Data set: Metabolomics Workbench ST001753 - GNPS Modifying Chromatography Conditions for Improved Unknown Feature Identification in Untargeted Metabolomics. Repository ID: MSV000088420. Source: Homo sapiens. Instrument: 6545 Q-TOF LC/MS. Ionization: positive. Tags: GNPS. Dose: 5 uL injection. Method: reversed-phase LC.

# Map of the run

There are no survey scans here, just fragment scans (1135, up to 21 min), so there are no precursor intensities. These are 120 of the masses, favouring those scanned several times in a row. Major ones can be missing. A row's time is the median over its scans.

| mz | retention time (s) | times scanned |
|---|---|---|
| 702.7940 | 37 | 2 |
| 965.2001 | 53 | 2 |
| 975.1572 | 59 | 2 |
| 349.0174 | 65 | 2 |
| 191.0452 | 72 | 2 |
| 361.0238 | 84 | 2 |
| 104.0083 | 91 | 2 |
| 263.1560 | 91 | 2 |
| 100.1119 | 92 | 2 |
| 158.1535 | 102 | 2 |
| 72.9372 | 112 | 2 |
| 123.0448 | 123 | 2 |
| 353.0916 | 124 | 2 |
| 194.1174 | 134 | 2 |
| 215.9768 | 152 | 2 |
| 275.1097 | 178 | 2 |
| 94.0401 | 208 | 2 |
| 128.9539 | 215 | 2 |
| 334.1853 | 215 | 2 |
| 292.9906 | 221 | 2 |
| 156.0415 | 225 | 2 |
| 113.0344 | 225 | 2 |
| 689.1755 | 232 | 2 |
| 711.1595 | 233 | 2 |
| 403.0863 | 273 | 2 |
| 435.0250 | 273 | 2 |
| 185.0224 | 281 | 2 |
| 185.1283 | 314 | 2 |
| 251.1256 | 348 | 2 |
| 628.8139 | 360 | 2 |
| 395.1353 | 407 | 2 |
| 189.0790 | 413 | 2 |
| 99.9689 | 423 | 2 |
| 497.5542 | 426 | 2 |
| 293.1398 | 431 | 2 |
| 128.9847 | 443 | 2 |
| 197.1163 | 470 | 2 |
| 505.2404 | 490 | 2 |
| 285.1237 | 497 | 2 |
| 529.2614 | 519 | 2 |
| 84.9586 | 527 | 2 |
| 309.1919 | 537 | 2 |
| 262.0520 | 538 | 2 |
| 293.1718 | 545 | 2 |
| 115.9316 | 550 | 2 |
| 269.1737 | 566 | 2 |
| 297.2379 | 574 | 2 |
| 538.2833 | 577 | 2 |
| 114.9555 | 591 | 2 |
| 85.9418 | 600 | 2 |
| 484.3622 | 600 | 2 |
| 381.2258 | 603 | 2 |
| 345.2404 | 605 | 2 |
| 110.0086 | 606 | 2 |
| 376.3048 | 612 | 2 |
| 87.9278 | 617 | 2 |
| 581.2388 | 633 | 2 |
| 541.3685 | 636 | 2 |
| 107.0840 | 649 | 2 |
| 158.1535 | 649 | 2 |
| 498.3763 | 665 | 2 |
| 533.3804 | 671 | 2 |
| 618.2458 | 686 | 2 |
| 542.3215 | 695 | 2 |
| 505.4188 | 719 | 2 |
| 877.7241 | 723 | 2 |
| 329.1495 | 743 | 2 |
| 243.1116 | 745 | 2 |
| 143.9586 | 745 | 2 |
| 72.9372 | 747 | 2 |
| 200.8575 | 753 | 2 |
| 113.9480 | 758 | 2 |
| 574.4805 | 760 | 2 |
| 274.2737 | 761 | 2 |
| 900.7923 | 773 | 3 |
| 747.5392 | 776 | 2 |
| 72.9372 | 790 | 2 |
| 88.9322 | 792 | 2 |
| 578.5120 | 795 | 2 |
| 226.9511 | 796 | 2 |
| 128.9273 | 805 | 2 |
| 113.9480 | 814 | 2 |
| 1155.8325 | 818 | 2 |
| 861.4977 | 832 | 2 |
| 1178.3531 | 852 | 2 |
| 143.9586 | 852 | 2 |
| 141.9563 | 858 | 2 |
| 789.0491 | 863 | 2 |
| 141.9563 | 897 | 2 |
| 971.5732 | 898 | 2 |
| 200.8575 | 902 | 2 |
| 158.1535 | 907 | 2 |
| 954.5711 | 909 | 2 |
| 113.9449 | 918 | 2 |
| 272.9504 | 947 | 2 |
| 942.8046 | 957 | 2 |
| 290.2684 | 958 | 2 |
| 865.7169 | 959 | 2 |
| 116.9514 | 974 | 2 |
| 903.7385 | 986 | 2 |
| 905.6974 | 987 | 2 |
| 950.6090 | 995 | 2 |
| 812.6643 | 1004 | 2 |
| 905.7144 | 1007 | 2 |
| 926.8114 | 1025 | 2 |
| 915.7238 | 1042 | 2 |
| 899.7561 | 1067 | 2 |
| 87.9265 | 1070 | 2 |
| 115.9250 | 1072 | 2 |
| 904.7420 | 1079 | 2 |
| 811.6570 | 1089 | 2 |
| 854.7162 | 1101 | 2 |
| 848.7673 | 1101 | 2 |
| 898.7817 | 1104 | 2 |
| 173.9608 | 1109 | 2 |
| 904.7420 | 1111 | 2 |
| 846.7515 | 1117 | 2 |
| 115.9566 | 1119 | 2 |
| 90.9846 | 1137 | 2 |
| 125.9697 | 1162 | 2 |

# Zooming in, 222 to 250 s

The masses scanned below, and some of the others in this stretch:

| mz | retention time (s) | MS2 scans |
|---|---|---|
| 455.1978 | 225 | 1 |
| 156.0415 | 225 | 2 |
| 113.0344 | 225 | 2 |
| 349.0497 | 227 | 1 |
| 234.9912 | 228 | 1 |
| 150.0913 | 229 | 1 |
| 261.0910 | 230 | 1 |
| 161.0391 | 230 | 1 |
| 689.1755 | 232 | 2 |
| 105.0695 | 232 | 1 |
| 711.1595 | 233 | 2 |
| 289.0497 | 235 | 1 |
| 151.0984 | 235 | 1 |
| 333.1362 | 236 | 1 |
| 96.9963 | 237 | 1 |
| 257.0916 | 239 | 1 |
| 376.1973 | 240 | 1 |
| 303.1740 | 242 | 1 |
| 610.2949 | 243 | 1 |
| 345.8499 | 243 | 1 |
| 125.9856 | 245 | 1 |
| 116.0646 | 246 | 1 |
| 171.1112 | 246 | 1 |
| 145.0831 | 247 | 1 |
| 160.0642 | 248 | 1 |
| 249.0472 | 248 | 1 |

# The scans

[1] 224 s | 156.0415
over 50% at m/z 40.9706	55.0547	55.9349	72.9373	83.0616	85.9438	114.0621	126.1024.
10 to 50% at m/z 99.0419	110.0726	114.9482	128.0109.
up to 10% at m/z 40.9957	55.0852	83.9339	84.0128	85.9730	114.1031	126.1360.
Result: Mass differences fit C2H4 to 128.0109. No formula scored well. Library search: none.

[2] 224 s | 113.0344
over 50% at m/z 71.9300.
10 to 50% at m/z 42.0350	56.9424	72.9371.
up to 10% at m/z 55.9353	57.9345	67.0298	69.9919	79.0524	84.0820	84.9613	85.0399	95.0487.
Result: Fragments: 69.9919 C2NO2+, 67.0298 C3H3N2+. Ion formula probably C4H5N2O2+. Much of the strong signal is not assigned to this ion.

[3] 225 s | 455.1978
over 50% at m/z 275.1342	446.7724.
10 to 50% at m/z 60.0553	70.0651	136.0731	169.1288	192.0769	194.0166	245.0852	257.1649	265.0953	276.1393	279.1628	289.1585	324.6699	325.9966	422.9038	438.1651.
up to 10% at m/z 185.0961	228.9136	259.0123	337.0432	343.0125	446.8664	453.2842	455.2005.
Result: Mass differences fit C6H8O6 to 279.1628, C6H12O6 to 275.1342. Small ions: 70.0651 C4H8N+. Often a marker: 70.0651 (proline immonium); isomers are possible. No formula scored well. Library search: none.

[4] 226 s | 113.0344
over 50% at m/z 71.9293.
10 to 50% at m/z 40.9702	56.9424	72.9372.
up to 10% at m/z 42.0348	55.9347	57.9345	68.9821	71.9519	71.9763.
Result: Ion formula probably C4H5N2O2+. Much of the strong signal is not assigned to this ion.

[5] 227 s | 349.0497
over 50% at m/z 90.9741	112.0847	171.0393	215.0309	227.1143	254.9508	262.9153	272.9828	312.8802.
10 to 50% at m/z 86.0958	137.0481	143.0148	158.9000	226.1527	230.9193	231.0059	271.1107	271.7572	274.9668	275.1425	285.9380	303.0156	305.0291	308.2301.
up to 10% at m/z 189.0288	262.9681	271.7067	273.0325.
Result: Small ions: 171.0393 C6H7N2O4+, 86.0958 C5H12N+. Often a marker: 86.0958 (leucine or isoleucine immonium); isomers are possible. No formula scored well. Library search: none.

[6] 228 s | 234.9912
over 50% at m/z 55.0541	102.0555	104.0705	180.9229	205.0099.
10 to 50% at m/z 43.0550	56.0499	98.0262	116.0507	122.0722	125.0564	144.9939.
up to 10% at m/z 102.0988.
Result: No formula scored well. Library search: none.

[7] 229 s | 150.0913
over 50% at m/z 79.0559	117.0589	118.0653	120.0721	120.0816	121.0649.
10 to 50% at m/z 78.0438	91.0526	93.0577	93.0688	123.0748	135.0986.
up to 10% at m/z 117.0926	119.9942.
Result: Mass differences fit CH2O to 120.0816, CH4O to 118.0653. Peaks explained: 121.0649 C8H9O+, 120.0816 C8H10N+, 118.0653 C8H8N+, 93.0688 C7H9+. C9H12NO+; most likely C9H11NO as [M+H]+. No structure assigned.

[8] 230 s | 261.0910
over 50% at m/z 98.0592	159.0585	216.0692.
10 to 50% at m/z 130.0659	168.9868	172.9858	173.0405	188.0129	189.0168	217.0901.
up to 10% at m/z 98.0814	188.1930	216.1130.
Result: Mass differences fit CH3NO to 216.0692. Tentative formulas, best first: C10H17N2O4S+, score 0.53. Top candidate: [M+H]+ of C10H16N2O4S. Under C10H17N2O4S+: assigned ions: 216.0692 C9H14NO3S+, 159.0585 C6H11N2OS+, 130.0659 C9H8N+, 98.0592 C5H8NO+. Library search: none.

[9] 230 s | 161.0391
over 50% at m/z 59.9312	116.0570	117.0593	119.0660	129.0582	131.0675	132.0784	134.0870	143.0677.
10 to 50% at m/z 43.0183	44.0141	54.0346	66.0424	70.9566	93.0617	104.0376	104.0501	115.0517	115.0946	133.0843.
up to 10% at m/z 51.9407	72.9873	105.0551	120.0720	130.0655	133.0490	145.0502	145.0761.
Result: Small ions: 54.0346 C3H4N+, 43.0183 C2H3O+. No formula scored well. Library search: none.

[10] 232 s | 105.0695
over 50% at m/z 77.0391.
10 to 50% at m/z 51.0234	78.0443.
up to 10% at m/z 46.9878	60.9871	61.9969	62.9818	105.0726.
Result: Assigned ions: 77.0391 C6H5+, 51.0234 C4H3+. Ion formula C8H9+; adduct and structure open. Confidence 1.00.

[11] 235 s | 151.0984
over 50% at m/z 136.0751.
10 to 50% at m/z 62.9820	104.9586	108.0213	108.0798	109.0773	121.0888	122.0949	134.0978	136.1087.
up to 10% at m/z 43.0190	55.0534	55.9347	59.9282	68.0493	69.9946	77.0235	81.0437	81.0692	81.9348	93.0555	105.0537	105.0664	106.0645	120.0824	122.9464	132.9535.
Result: Small ions: 106.0645 C7H8N+, 81.0692 C6H9+, 77.0235 C2H5O3+, 68.0493 C4H6N+. No formula scored well. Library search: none.

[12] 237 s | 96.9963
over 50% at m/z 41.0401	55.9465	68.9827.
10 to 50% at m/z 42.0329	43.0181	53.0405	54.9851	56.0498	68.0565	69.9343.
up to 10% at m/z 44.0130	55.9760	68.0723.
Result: Mass differences fit C2H2O to 54.9851. No formula scored well. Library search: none.

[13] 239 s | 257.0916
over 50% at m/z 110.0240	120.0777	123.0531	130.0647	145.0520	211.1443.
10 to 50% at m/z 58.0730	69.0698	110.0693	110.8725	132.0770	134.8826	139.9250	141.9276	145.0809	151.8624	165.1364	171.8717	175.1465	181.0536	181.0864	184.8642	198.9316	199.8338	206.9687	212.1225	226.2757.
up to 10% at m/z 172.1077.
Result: Fragment formulas: 130.0647 C9H8N+, 110.0240 C5H4NO2+. Ion formula probably C14H13N2O3+. Much of the strong signal is not assigned to this ion.

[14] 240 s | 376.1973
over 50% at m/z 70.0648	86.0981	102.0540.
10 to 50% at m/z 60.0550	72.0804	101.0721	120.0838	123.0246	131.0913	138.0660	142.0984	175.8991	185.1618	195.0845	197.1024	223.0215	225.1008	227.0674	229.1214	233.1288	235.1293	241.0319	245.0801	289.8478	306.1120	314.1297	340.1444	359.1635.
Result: Small ions: 102.0540 C4H8NO2+, 72.0804 C4H10N+, 70.0648 C4H8N+. Often a marker: 70.0648 (proline immonium); isomers are possible. No formula scored well. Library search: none.

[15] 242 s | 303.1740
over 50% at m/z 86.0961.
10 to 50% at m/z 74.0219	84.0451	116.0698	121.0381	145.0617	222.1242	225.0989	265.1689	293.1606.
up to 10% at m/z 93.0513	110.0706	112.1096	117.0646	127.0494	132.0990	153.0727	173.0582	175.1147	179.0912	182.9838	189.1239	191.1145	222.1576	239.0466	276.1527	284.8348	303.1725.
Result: Small ions: 117.0646 C4H9N2O2+, 116.0698 C5H10NO2+, 86.0961 C5H12N+, 84.0451 C4H6NO+. Often a marker: 86.0961 (leucine or isoleucine immonium), 84.0451 (glutamate or glutamine fragment); isomers are possible. Tentative formulas, best first: C14H27N2O3S+, score 0.08. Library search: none.

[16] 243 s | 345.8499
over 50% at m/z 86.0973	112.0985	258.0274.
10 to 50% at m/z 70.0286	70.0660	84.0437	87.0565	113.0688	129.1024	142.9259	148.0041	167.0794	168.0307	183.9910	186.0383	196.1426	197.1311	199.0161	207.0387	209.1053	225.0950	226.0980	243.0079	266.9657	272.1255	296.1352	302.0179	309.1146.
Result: Small ions: 86.0973 C5H12N+, 84.0437 C4H6NO+, 70.0660 C4H8N+, 70.0286 C3H4NO+. Often a marker: 86.0973 (leucine or isoleucine immonium), 84.0437 (glutamate or glutamine fragment), 70.0660 (proline immonium); isomers are possible. No formula scored well. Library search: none.

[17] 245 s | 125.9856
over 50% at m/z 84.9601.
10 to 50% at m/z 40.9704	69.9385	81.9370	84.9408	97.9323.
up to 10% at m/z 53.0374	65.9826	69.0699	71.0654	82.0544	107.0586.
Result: Likely inorganic or metal-containing ion. Confidence 0.80.

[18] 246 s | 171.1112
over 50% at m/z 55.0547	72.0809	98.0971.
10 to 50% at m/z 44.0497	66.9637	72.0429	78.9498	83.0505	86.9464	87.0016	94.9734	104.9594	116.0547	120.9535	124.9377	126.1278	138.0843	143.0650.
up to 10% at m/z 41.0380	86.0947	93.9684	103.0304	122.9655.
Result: Small ions: 72.0809 C4H10N+, 44.0497 C2H6N+, 41.0380 C3H5+. No formula scored well. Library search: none.

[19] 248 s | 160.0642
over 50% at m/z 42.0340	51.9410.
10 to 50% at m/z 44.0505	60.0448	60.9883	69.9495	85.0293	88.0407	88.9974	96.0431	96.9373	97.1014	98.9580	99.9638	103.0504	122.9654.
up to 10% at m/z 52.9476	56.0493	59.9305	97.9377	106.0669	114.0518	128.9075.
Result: Small ions: 97.1014 C7H13+, 44.0505 C2H6N+, 42.0340 C2H4N+. No formula scored well. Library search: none.

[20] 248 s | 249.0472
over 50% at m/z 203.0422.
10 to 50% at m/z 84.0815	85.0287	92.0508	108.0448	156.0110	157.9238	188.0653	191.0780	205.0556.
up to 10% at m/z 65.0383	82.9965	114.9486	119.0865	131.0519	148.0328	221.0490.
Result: Mass differences fit CH2O2 to 203.0422. Small ions: 108.0448 C6H6NO+, 85.0287 C4H5O2+. No formula scored well. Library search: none.

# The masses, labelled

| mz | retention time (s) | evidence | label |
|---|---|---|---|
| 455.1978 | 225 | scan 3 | no label |
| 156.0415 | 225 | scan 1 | no label |
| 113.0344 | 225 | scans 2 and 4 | tentatively C4H5N2O2+ (the spectrum may be mixed) |
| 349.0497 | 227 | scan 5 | no label |
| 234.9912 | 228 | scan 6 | no label |
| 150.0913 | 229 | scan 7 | probably C9H11NO [M+H]+ |
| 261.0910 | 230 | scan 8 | no label |
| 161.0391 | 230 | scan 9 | no label |
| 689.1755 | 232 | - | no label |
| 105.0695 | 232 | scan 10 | C8H9+ |
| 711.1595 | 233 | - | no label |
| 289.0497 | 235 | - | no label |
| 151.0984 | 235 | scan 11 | no label |
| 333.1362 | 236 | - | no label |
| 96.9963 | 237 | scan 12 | no label |
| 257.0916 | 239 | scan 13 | tentatively C14H13N2O3+ (the spectrum may be mixed) |
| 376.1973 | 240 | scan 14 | no label |
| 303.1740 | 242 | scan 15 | no label |
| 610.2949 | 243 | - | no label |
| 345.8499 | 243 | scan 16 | no label |
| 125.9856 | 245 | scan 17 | probably an inorganic or metal-containing ion |
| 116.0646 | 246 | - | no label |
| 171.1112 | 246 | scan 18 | no label |
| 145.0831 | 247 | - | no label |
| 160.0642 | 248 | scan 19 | no label |
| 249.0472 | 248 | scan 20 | no label |